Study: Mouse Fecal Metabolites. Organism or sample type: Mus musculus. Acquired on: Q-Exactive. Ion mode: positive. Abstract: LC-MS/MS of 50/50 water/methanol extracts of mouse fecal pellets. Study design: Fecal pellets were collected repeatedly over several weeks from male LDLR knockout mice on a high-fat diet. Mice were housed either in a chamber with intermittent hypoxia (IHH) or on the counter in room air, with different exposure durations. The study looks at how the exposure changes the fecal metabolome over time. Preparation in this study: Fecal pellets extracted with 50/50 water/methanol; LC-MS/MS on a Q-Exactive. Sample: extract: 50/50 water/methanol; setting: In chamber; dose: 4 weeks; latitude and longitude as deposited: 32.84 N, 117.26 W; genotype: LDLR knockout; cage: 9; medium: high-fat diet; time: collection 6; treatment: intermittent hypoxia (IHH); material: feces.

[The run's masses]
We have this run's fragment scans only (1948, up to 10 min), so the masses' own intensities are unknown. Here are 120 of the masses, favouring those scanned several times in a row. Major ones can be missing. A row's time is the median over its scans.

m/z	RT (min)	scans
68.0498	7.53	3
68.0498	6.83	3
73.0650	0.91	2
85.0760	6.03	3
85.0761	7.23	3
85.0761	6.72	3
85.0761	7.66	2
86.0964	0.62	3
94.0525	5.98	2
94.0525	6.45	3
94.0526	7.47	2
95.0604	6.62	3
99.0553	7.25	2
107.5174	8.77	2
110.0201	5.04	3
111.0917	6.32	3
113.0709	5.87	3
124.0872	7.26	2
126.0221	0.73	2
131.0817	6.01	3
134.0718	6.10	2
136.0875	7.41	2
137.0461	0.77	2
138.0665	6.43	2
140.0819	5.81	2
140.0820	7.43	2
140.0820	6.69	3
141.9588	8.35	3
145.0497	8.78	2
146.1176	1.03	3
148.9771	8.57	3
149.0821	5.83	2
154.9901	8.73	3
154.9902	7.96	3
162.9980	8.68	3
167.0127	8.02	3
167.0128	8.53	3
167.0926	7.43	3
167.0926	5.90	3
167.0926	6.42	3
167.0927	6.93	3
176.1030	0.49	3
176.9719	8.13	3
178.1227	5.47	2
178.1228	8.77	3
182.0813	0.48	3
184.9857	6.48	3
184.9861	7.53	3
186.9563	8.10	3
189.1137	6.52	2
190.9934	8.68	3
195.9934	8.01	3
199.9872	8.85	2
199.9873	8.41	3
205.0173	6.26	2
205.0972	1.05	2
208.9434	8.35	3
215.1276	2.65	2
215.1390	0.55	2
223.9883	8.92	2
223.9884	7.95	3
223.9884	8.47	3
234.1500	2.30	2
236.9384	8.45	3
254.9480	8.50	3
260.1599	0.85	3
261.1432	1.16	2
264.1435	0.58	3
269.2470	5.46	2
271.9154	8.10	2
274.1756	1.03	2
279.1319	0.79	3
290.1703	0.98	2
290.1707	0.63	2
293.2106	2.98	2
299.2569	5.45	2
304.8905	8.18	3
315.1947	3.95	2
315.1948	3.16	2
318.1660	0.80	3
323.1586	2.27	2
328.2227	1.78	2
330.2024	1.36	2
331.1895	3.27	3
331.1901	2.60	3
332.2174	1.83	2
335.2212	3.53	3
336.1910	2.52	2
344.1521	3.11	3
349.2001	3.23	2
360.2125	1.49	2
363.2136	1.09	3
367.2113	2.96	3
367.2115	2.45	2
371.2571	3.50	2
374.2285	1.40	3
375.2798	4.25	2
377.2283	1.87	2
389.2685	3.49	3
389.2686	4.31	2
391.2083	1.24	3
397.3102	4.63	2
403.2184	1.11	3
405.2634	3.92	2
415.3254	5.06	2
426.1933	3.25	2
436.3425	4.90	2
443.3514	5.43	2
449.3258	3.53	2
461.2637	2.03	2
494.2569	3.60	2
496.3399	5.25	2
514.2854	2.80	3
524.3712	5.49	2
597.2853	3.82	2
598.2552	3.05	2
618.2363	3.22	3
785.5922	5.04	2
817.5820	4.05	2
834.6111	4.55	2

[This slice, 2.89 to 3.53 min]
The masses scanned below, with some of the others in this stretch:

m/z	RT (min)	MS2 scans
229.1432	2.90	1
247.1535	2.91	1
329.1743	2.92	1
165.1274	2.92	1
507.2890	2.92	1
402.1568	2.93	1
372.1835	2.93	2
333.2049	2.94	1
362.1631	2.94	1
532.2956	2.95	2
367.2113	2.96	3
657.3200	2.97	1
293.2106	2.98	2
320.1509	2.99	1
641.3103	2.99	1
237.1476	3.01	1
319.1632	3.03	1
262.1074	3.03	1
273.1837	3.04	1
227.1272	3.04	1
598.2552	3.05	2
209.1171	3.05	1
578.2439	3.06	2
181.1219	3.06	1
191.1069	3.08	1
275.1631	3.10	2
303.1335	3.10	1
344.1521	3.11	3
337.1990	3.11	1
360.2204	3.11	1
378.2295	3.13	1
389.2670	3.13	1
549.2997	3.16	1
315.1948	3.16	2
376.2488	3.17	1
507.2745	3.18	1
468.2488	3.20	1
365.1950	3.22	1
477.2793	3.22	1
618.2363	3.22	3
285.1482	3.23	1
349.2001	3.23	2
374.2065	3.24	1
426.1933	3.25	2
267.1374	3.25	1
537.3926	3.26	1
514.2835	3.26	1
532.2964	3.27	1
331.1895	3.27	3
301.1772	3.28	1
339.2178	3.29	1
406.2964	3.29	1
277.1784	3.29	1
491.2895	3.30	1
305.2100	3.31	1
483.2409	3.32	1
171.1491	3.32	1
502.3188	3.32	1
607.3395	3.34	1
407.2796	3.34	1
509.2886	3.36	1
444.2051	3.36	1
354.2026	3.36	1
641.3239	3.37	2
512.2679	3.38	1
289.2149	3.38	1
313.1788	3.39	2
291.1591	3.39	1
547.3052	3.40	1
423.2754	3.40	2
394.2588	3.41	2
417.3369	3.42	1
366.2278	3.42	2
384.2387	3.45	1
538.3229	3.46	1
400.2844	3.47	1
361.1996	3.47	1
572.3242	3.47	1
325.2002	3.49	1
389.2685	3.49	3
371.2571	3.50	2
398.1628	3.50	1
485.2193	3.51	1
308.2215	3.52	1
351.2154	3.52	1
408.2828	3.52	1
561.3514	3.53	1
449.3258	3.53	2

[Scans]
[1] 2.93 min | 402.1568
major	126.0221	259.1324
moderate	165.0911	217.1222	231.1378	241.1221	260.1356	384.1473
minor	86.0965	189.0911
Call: Ion C18H28NO7S+, likely [M+H]+ of C18H27NO7S; structure open. (p = 0.93).
Candidates for C18H27NO7S [M+H]+, with the chance of each: CC1=C(C)C(=O)C(CCC(C)(O)CCC(=O)NCCS(=O)(=O)O)=C(C)C1=O (in silico): 0.11; not listed: 0.89
Peak assignments: m/z 86.0965 C5H12N+; m/z 126.0221 C2H8NO3S+; m/z 165.0911 C10H13O2+; m/z 189.0911 C12H13O2+; m/z 217.1222 C14H17O2+; m/z 231.1378 C15H19O2+; m/z 241.1221 C16H17O2+; m/z 259.1324 C16H19O3+; m/z 384.1473 C18H26NO6S+

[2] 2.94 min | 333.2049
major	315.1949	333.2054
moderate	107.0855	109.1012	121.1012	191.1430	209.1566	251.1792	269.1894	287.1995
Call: Ion formula C20H29O4+; adduct and structure open. (p = 1.00).
Peak assignments: m/z 107.0855 C8H11+; m/z 109.1012 C8H13+; m/z 121.1012 C9H13+; m/z 191.1430 C13H19O+; m/z 251.1792 C19H23+; m/z 269.1894 C19H25O+; m/z 287.1995 C19H27O2+; m/z 315.1949 C20H27O3+; m/z 333.2054 C20H29O4+ precursor

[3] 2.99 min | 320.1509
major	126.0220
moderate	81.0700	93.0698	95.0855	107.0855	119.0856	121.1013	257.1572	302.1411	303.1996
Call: Losses from the precursor: H2O to 302.1411. By mass alone: 121.1013 C9H13+, 119.0856 C9H11+, 107.0855 C8H11+, 95.0855 C7H11+, 93.0698 C7H9+, 81.0700 C6H9+. No confident formula. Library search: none.

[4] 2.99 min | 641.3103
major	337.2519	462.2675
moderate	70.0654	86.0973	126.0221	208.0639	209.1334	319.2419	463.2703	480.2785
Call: By mass alone: 86.0973 C5H12N+, 70.0654 C4H8N+. No confident formula. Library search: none.

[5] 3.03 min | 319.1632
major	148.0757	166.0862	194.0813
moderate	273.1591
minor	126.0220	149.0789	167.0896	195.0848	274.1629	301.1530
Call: Ion C17H23N2O4+, likely [M+H]+ of C17H22N2O4; structure open. (p = 0.96).
Peak assignments: m/z 148.0757 C9H10NO+; m/z 166.0862 C9H12NO2+; m/z 194.0813 C10H12NO3+; m/z 273.1591 C16H21N2O2+; m/z 301.1530 C17H21N2O3+

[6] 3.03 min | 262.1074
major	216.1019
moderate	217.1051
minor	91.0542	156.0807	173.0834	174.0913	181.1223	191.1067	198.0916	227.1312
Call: Ion C14H16NO4+, likely [M+H]+ of C14H15NO4; structure open. (p = 0.97).
Peak assignments: m/z 91.0542 C7H7+; m/z 156.0807 C11H10N+; m/z 174.0913 C11H12NO+; m/z 191.1067 C12H15O2+; m/z 198.0916 C13H12NO+; m/z 216.1019 C13H14NO2+

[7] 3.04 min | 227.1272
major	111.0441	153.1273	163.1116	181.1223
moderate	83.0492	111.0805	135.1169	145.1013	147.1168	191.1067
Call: Level 4: C12H19O4+.
Peak assignments: m/z 83.0492 C5H7O+; m/z 111.0441 C6H7O2+; m/z 111.0805 C7H11O+; m/z 135.1169 C10H15+; m/z 145.1013 C11H13+; m/z 147.1168 C11H15+; m/z 153.1273 C10H17O+; m/z 163.1116 C11H15O+; m/z 181.1223 C11H17O2+; m/z 191.1067 C12H15O2+

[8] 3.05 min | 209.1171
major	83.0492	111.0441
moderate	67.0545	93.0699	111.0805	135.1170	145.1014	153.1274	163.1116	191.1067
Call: Ion formula C12H17O3+; adduct and structure open. (p = 1.00).
Peak assignments: m/z 67.0545 C5H7+; m/z 83.0492 C5H7O+; m/z 93.0699 C7H9+; m/z 111.0441 C6H7O2+; m/z 111.0805 C7H11O+; m/z 135.1170 C10H15+; m/z 145.1014 C11H13+; m/z 153.1274 C10H17O+; m/z 163.1116 C11H15O+; m/z 191.1067 C12H15O2+

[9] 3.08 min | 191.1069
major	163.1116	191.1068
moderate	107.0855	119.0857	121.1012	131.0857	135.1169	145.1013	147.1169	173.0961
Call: Ion formula C12H15O2+; adduct and structure open. (p = 1.00).
Peak assignments: m/z 107.0855 C8H11+; m/z 119.0857 C9H11+; m/z 121.1012 C9H13+; m/z 131.0857 C10H11+; m/z 135.1169 C10H15+; m/z 145.1013 C11H13+; m/z 147.1169 C11H15+; m/z 163.1116 C11H15O+; m/z 173.0961 C12H13O+; m/z 191.1068 C12H15O2+ precursor

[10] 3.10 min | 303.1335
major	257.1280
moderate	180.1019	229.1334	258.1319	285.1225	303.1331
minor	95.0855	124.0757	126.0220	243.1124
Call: Ion C16H19N2O4+, likely [M+H]+ of C16H18N2O4; structure open. (p = 0.90).
Candidates for C16H18N2O4 [M+H]+, with the chance of each: C=CC1=C(C)C(=CC2=C(C)C(CCC(=O)O)C(=O)N2)NC1=O: 0.17; not listed: 0.83
Peak assignments: m/z 95.0855 C7H11+; m/z 124.0757 C7H10NO+; m/z 180.1019 C10H14NO2+; m/z 229.1334 C14H17N2O+; m/z 243.1124 C14H15N2O2+; m/z 257.1280 C15H17N2O2+; m/z 285.1225 C16H17N2O3+; m/z 303.1331 C16H19N2O4+ precursor

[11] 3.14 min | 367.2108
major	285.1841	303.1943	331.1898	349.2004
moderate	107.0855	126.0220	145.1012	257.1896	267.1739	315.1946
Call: Ion formula C20H31O6+; adduct and structure open. (p = 1.00).
Peak assignments: m/z 107.0855 C8H11+; m/z 145.1012 C11H13+; m/z 257.1896 C18H25O+; m/z 267.1739 C19H23O+; m/z 285.1841 C19H25O2+; m/z 303.1943 C19H27O3+; m/z 331.1898 C20H27O4+; m/z 349.2004 C20H29O5+

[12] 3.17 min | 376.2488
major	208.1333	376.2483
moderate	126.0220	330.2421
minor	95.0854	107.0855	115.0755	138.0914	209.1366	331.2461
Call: Ion C22H34NO4+, likely [M+H]+ of C22H33NO4; structure open. (p = 0.89).
Candidates for C22H33NO4 [M+H]+, with the chance of each: CC1(C(=O)O)CCCC2(C)C1CCC1(C)C3=C(CCC12)CN(CCO)C3=O (in silico): 0.12; CC1(C(=O)O)CCCC2(C)C1CCC1(C)C3=C(CCC12)C(=O)N(CCO)C3 (in silico): 0.03; not listed: 0.85
Peak assignments: m/z 95.0854 C7H11+; m/z 107.0855 C8H11+; m/z 115.0755 C6H11O2+; m/z 138.0914 C8H12NO+; m/z 208.1333 C12H18NO2+; m/z 330.2421 C21H32NO2+; m/z 376.2483 C22H34NO4+ precursor

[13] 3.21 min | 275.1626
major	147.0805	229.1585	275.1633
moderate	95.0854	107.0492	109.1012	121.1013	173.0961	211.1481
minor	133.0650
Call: Ion formula C17H23O3+; adduct and structure open. (p = 1.00). Likely class: Prenol lipids.
Peak assignments: m/z 95.0854 C7H11+; m/z 107.0492 C7H7O+; m/z 109.1012 C8H13+; m/z 121.1013 C9H13+; m/z 133.0650 C9H9O+; m/z 147.0805 C10H11O+; m/z 173.0961 C12H13O+; m/z 211.1481 C16H19+; m/z 229.1585 C16H21O+; m/z 275.1633 C17H23O3+ precursor

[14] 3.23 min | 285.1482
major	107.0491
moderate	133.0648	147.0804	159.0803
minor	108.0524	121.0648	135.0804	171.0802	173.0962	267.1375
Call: Ion formula C18H21O3+; adduct and structure open. (p = 1.00).
Peak assignments: m/z 107.0491 C7H7O+; m/z 121.0648 C8H9O+; m/z 133.0648 C9H9O+; m/z 135.0804 C9H11O+; m/z 147.0804 C10H11O+; m/z 159.0803 C11H11O+; m/z 171.0802 C12H11O+; m/z 173.0962 C12H13O+; m/z 267.1375 C18H19O2+

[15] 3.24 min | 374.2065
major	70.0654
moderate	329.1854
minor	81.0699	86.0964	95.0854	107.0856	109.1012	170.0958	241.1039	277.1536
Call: Ion C20H28N3O4+, likely [M+H]+ of C20H27N3O4; structure open. (p = 0.73).
Peak assignments: m/z 70.0654 C4H8N+; m/z 81.0699 C6H9+; m/z 86.0964 C5H12N+; m/z 95.0854 C7H11+; m/z 107.0856 C8H11+; m/z 109.1012 C8H13+; m/z 170.0958 C12H12N+; m/z 277.1536 C15H21N2O3+; m/z 329.1854 C19H25N2O3+

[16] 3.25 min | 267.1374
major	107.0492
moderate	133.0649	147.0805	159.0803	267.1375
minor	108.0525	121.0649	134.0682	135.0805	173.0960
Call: Ion C18H19O2+, likely [M+H]+ of C18H18O2; structure open. (p = 0.79).
Candidates for C18H18O2 [M+H]+, with the chance of each: 4b,5,6,10b,11,12-hexahydrochrysene-2,8-diol, Oc1ccc2c(c1)CCC1c3ccc(O)cc3CCC21: 0.08; Oc1ccc2c(c1)CCC1(C2)Cc2ccc(O)cc2C1: 0.05; Oc1ccc2c(c1)CC1(CC2)Cc2ccc(O)cc2C1: 0.04; not listed: 0.83
Peak assignments: m/z 107.0492 C7H7O+; m/z 121.0649 C8H9O+; m/z 133.0649 C9H9O+; m/z 135.0805 C9H11O+; m/z 147.0805 C10H11O+; m/z 159.0803 C11H11O+; m/z 173.0960 C12H13O+; m/z 267.1375 C18H19O2+ precursor

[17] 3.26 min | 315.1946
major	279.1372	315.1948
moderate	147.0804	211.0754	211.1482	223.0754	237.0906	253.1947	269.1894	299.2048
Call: Ion formula C20H27O3+; adduct and structure open. (p = 0.97).
Peak assignments: m/z 147.0804 C10H11O+; m/z 211.1482 C16H19+; m/z 253.1947 C19H25+; m/z 269.1894 C19H25O+; m/z 315.1948 C20H27O3+ precursor

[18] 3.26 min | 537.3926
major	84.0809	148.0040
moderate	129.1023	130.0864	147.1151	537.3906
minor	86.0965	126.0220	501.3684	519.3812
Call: Ion C30H53N2O6+, likely [M+H]+ of C30H52N2O6; structure open. (p = 0.96). Likely class: Steroids and steroid derivatives.
Candidates for C30H52N2O6 [M+H]+, with the chance of each: Lys-bMCA, CC(CCC(=O)NC(CCCCN)C(=O)O)C1CCC2C3C(O)C(O)C4CC(O)CCC4(C)C3CCC12C (in silico): 0.07; Lys-CA, CC(CCC(=O)NC(CCCCN)C(=O)O)C1CCC2C3C(O)CC4CC(O)CCC4(C)C3CC(O)C12C: 0.05; not listed: 0.88
Peak assignments: m/z 84.0809 C5H10N+; m/z 86.0965 C5H12N+; m/z 129.1023 C6H13N2O+; m/z 130.0864 C6H12NO2+; m/z 501.3684 C30H49N2O4+; m/z 519.3812 C30H51N2O5+; m/z 537.3906 C30H53N2O6+ precursor

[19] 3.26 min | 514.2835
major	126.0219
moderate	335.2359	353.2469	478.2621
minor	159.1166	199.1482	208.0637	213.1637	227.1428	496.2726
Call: [M+H]+ of C26H43NO7S; best candidate, uncertain: 7-oxo-taurodeoxycholate, CC(CCC(=O)NCCS(=O)(=O)O)C1CCC2C3C(=O)CC4CC(O)CCC4(C)C3CC(O)C12C. (p = 0.51). Likely class: Steroids and steroid derivatives.
Candidates for C26H43NO7S [M+H]+, with the chance of each: 7-oxo-taurodeoxycholate, CC(CCC(=O)NCCS(=O)(=O)O)C1CCC2C3C(=O)CC4CC(O)CCC4(C)C3CC(O)C12C: 0.51; not listed: 0.49
Peak assignments: m/z 126.0219 C2H8NO3S+; m/z 159.1166 C12H15+; m/z 199.1482 C15H19+; m/z 208.0637 C7H14NO4S+; m/z 213.1637 C16H21+; m/z 227.1428 C16H19O+; m/z 335.2359 C24H31O+; m/z 353.2469 C24H33O2+; m/z 478.2621 C26H40NO5S+; m/z 496.2726 C26H42NO6S+

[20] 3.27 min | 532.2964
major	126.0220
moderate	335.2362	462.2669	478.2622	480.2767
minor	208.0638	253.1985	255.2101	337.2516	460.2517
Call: Ion C26H46NO8S+, likely [M+H]+ of C26H45NO8S; structure open. (p = 0.87). Likely class: Steroids and steroid derivatives.
Candidates for C26H45NO8S [M+H]+, with the chance of each: CC(CCC(=O)NCCS(=O)(=O)O)C1CCC2(O)C3C(O)CC4CC(O)CC(O)C4(C)C3CCC12C: 0.06; CC(CCC(=O)NCCS(=O)(=O)O)C1CCC2C3C(O)C(O)C4CC(O)CCC4(C)C3CC(O)C12C (in silico): 0.05; CC(CCC(=O)NCCS(=O)(=O)O)C1CCC2C3C(O)CC4C(O)C(O)CCC4(C)C3CC(O)C12C: 0.03; not listed: 0.86
Peak assignments: m/z 126.0220 C2H8NO3S+; m/z 208.0638 C7H14NO4S+; m/z 253.1985 C16H29S+; m/z 255.2101 C19H27+; m/z 335.2362 C24H31O+; m/z 337.2516 C24H33O+; m/z 460.2517 C26H38NO4S+; m/z 478.2622 C26H40NO5S+

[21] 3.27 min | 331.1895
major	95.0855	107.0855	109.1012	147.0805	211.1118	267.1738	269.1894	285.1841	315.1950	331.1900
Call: Ion formula C20H27O4+; adduct and structure open. (p = 1.00).
Peak assignments: m/z 95.0855 C7H11+; m/z 107.0855 C8H11+; m/z 109.1012 C8H13+; m/z 147.0805 C10H11O+; m/z 211.1118 C15H15O+; m/z 267.1738 C19H23O+; m/z 269.1894 C19H25O+; m/z 285.1841 C19H25O2+; m/z 331.1900 C20H27O4+ precursor

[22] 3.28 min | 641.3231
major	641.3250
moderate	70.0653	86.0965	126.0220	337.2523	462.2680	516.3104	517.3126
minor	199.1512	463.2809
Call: By mass alone: 86.0965 C5H12N+, 70.0653 C4H8N+. No confident formula. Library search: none.

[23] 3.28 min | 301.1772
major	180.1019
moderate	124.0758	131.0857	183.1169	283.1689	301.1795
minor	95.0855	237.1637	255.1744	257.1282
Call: Ion formula C19H25O3+; adduct and structure open. Much of the strong signal is not assigned to this ion.

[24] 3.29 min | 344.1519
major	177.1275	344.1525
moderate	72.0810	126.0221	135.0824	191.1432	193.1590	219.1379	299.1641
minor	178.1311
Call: Ion C16H26NO5S+, likely [M+H]+ of C16H25NO5S; structure open. (p = 0.73).
Peak assignments: m/z 72.0810 C4H10N+; m/z 126.0221 C2H8NO3S+; m/z 177.1275 C12H17O+; m/z 191.1432 C13H19O+; m/z 193.1590 C13H21O+; m/z 219.1379 C14H19O2+; m/z 344.1525 C16H26NO5S+ precursor

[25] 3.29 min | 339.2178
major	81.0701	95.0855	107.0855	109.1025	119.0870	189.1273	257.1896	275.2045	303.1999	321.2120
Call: Ion C19H31O5+, likely [M+H]+ of C19H30O5; structure open. (p = 0.85).
Peak assignments: m/z 81.0701 C6H9+; m/z 95.0855 C7H11+; m/z 107.0855 C8H11+; m/z 189.1273 C13H17O+; m/z 257.1896 C18H25O+

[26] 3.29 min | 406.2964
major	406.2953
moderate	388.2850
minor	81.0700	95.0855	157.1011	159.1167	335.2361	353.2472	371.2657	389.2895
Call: Ion C24H40NO4+, likely [M+H]+ of C24H39NO4; structure open. (p = 0.75). Likely class: Steroids and steroid derivatives.
Candidates for C24H39NO4 [M+H]+, with the chance of each: CC(CCC(=O)O)C1CCC2C3C(=NO)CC4CC(O)CCC4(C)C3CCC12C: 0.13; CC(CCC(=O)O)C1CCC2C3NC(=O)CC4CC(O)CCC4(C)C3CCC12C: 0.10; CC(CCC(=O)O)C1CCC2C3CCC4CC(O)CCC4(C)C3CC(=O)NC12C: 0.06; CC(CCC(=O)O)C1CCC2C3C(N)C(=O)C4CC(O)CCC4(C)C3CCC12C (in silico): 0.06; CC(CCC(=O)O)C1CCC2C1(C)CCC1C3(C)CCC(O)CC3CC(=O)C12N: 0.04; not listed: 0.61
Peak assignments: m/z 81.0700 C6H9+; m/z 95.0855 C7H11+; m/z 157.1011 C12H13+; m/z 159.1167 C12H15+; m/z 335.2361 C24H31O+; m/z 353.2472 C24H33O2+; m/z 388.2850 C24H38NO3+; m/z 406.2953 C24H40NO4+ precursor

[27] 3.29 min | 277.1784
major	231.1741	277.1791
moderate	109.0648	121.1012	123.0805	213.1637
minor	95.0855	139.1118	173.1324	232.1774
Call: [M+H]+ of C17H24O3; best candidate, uncertain: 13-Keto-8(14)-Podocarpen-18-oic acid, CC1(C(=O)O)CCCC2(C)C3CCC(=O)C=C3CCC12. (p = 0.61).
Candidates for C17H24O3 [M+H]+, with the chance of each: 13-Keto-8(14)-Podocarpen-18-oic acid, CC1(C(=O)O)CCCC2(C)C3CCC(=O)C=C3CCC12: 0.61; CC1(C(=O)O)CCC2C(CCC3=CC(=O)CCC32C)C1: 0.04; CC(C)=C1CC(C)(C(=O)O)C23CCCC12CC(=O)CC3: 0.03; not listed: 0.32
Peak assignments: m/z 95.0855 C7H11+; m/z 109.0648 C7H9O+; m/z 121.1012 C9H13+; m/z 123.0805 C8H11O+; m/z 139.1118 C9H15O+; m/z 173.1324 C13H17+; m/z 213.1637 C16H21+; m/z 231.1741 C16H23O+; m/z 277.1791 C17H25O3+ precursor

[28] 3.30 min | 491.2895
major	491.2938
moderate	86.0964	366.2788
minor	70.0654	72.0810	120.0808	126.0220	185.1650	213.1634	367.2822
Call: By mass alone: 120.0808 C8H10N+, 86.0964 C5H12N+, 72.0810 C4H10N+, 70.0654 C4H8N+. No confident formula. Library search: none.

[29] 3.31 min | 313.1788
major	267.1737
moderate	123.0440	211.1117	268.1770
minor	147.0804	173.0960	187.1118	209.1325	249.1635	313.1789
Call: Ion formula C20H25O3+; adduct and structure open. (p = 1.00).
Peak assignments: m/z 123.0440 C7H7O2+; m/z 147.0804 C10H11O+; m/z 173.0960 C12H13O+; m/z 187.1118 C13H15O+; m/z 209.1325 C16H17+; m/z 211.1117 C15H15O+; m/z 249.1635 C19H21+; m/z 267.1737 C19H23O+; m/z 313.1789 C20H25O3+ precursor

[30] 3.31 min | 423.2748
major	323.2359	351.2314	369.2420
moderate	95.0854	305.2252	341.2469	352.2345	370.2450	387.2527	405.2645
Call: Losses from the precursor: H2O to 405.2645, 2 H2O to 387.2527, 3 H2O to 369.2420. By mass alone: 95.0854 C7H11+. Candidate ion formulas, none certain: C25H35N4O2+, score 0.17. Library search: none.

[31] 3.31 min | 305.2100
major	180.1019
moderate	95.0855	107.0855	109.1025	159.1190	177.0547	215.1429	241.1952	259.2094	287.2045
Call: Losses from the precursor: CH2O2 + H2O to 241.1952. By mass alone: 107.0855 C8H11+, 95.0855 C7H11+. No confident formula. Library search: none.

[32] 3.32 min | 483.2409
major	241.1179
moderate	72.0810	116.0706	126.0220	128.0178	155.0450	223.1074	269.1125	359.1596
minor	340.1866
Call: By mass alone: 155.0450 C6H7N2O3+, 116.0706 C5H10NO2+, 72.0810 C4H10N+. No confident formula. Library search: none.

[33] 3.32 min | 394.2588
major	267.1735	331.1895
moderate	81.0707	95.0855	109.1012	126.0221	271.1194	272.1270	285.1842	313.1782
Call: Ion formula C22H36NO5+; adduct and structure open. (p = 0.99). Likely class: Prenol lipids.
Peak assignments: m/z 81.0707 C6H9+; m/z 95.0855 C7H11+; m/z 109.1012 C8H13+; m/z 267.1735 C19H23O+; m/z 285.1842 C19H25O2+; m/z 313.1782 C20H25O3+; m/z 331.1895 C20H27O4+

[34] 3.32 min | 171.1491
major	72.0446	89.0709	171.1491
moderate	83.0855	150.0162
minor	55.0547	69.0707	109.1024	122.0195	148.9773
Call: [M+H]+ of C9H18N2O; best candidate, uncertain: 3-Cyclohexyl-1,1-dimethylurea, CN(C)C(=O)NC1CCCCC1. (p = 0.61).
Candidates for C9H18N2O [M+H]+, with the chance of each: 3-Cyclohexyl-1,1-dimethylurea, CN(C)C(=O)NC1CCCCC1: 0.61; not listed: 0.39
Peak assignments: m/z 55.0547 C4H7+; m/z 69.0707 C5H9+; m/z 72.0446 C3H6NO+; m/z 83.0855 C6H11+; m/z 89.0709 C3H9N2O+; m/z 171.1491 C9H19N2O+ precursor

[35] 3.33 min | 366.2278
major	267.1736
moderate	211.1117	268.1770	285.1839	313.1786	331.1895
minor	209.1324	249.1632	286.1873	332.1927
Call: Ion C20H32NO5+, likely [M+NH4]+ of C20H28O5; structure open. (p = 0.95). Likely class: Prenol lipids.
Peak assignments: m/z 249.1632 C19H21+; m/z 267.1736 C19H23O+; m/z 285.1839 C19H25O2+; m/z 313.1786 C20H25O3+; m/z 331.1895 C20H27O4+

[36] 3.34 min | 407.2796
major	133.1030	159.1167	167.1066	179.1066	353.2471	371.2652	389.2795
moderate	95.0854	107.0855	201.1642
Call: Ion C24H39O5+, likely [M+H]+ of C24H38O5; structure open. (p = 0.97). Likely class: Steroids and steroid derivatives.
Peak assignments: m/z 95.0854 C7H11+; m/z 107.0855 C8H11+; m/z 159.1167 C12H15+; m/z 167.1066 C10H15O2+; m/z 179.1066 C11H15O2+; m/z 201.1642 C15H21+; m/z 353.2471 C24H33O2+

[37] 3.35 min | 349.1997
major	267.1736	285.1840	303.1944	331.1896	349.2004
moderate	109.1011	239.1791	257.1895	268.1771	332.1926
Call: Ion C20H29O5+, likely [M+H]+ of C20H28O5; structure open. (p = 0.98). Likely class: Prenol lipids.
Peak assignments: m/z 109.1011 C8H13+; m/z 239.1791 C18H23+; m/z 257.1895 C18H25O+; m/z 267.1736 C19H23O+; m/z 285.1840 C19H25O2+; m/z 303.1944 C19H27O3+; m/z 331.1896 C20H27O4+; m/z 349.2004 C20H29O5+ precursor

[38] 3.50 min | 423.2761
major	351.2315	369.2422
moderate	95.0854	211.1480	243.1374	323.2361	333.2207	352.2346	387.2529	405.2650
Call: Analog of 3-alpha-7-beta-12-keto (CC(CCC(=O)O)C1CCC2C3C(O)CC4CC(O)CCC4(C)C3CC(=O)C12C); mass difference +15.9949, +O. Formula C24H38O6, [M+H]+. Reads as an extra oxygen (hydroxylated or oxidized form). Treat the relationship as a lead only.
Peak assignments: m/z 95.0854 C7H11+; m/z 211.1480 C16H19+; m/z 323.2361 C23H31O+; m/z 333.2207 C24H29O+; m/z 351.2315 C24H31O2+; m/z 369.2422 C24H33O3+; m/z 387.2529 C24H35O4+; m/z 405.2650 C24H37O5+

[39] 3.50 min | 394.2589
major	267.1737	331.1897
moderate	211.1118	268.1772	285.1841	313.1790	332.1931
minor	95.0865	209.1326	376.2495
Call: Ion formula C22H36NO5+; adduct and structure open. (p = 0.99). Likely class: Prenol lipids.
Peak assignments: m/z 95.0865 C7H11+; m/z 209.1326 C16H17+; m/z 211.1118 C15H15O+; m/z 267.1737 C19H23O+; m/z 285.1841 C19H25O2+; m/z 313.1790 C20H25O3+; m/z 331.1897 C20H27O4+; m/z 376.2495 C22H34NO4+

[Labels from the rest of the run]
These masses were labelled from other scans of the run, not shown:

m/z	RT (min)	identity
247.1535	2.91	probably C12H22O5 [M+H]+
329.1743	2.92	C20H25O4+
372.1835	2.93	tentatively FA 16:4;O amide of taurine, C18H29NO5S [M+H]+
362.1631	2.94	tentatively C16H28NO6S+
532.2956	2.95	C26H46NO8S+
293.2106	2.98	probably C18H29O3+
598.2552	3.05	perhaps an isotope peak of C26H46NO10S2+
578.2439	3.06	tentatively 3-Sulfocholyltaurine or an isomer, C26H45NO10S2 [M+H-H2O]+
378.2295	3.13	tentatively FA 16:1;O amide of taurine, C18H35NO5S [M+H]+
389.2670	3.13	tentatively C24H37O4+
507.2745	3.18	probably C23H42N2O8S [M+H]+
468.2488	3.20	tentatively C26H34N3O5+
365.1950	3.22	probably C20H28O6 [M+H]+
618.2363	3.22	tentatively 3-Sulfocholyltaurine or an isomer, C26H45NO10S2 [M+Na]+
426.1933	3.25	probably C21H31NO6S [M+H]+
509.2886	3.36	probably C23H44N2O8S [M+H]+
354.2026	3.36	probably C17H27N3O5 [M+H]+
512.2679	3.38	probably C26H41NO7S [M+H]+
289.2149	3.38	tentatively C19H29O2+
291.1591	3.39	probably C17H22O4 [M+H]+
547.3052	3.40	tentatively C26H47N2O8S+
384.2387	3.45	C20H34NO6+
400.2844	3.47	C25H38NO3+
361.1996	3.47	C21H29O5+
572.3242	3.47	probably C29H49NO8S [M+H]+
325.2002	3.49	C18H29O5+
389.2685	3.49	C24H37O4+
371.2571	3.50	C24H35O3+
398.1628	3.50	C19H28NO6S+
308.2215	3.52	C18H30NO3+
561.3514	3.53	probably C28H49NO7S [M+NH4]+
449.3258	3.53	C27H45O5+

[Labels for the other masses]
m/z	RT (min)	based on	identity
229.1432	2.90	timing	probably [M+H-H2O]+ of the molecule that gives 247.1535 (C12H22O5)
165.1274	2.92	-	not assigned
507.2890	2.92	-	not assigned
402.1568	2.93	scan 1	probably C18H27NO7S [M+H]+
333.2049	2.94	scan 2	C20H29O4+
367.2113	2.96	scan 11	C20H31O6+
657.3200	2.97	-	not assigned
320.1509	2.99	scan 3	not assigned
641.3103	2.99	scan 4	not assigned
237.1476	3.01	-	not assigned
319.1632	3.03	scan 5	probably C17H22N2O4 [M+H]+
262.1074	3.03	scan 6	probably C14H15NO4 [M+H]+
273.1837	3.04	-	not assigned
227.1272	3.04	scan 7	C12H19O4+
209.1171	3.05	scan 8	C12H17O3+
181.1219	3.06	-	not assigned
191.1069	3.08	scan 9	C12H15O2+
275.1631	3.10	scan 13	C17H23O3+
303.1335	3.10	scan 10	probably C16H18N2O4 [M+H]+
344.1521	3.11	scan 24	probably C16H25NO5S [M+H]+
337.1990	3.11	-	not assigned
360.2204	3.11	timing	probably [M+H-H2O]+ of the molecule that gives 378.2295 (tentatively FA 16:1;O amide of taurine)
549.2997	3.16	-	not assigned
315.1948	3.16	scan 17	C20H27O3+
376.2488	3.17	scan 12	probably C22H33NO4 [M+H]+
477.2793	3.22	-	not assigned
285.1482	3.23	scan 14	C18H21O3+
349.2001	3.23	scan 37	probably C20H28O5 [M+H]+
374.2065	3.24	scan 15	probably C20H27N3O4 [M+H]+
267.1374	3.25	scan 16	probably C18H18O2 [M+H]+
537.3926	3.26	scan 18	probably C30H52N2O6 [M+H]+
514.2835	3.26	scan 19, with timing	tentatively 7-oxo-taurodeoxycholate, C26H43NO7S [M+H]+, though it may just be [M+H-H2O]+ of the molecule that gives 532.2964 (C26H45NO8S)
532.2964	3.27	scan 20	probably C26H45NO8S [M+H]+
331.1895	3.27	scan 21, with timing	probably [M+H-H2O]+ of the molecule that gives 349.2001 (C20H28O5)
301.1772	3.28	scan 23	probably C19H25O3+ (the spectrum may be mixed)
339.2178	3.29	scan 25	probably C19H30O5 [M+H]+
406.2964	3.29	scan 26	probably C24H39NO4 [M+H]+
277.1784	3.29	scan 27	tentatively 13-Keto-8(14)-Podocarpen-18-oic acid, C17H24O3 [M+H]+
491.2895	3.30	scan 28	not assigned
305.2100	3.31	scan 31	not assigned
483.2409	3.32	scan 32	not assigned
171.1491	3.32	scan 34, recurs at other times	tentatively 3-Cyclohexyl-1,1-dimethylurea, C9H18N2O [M+H]+ (perhaps background, or a peak's tail)
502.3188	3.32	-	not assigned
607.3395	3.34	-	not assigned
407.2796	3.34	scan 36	probably C24H38O5 [M+H]+
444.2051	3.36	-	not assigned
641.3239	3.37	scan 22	not assigned
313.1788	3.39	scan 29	C20H25O3+
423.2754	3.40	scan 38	probably C24H38O6 [M+H]+
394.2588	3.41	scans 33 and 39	C22H36NO5+
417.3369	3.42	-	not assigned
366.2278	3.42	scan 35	probably C20H28O5 [M+NH4]+
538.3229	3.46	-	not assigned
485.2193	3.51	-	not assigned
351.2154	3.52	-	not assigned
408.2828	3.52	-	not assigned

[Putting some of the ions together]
- At 2.91 min, 2 masses probably come from one molecule, C12H22O5: 247.1535 [M+H]+ and 229.1432 [M+H-H2O]+.
- At 3.13 min, 2 masses probably come from one molecule, tentatively FA 16:1;O amide of taurine (C18H35NO5S): 378.2295 [M+H]+ and 360.2204 [M+H-H2O]+.
- At 3.23 min, 2 masses probably come from one molecule, C20H28O5: 349.2001 [M+H]+ and 331.1895 [M+H-H2O]+.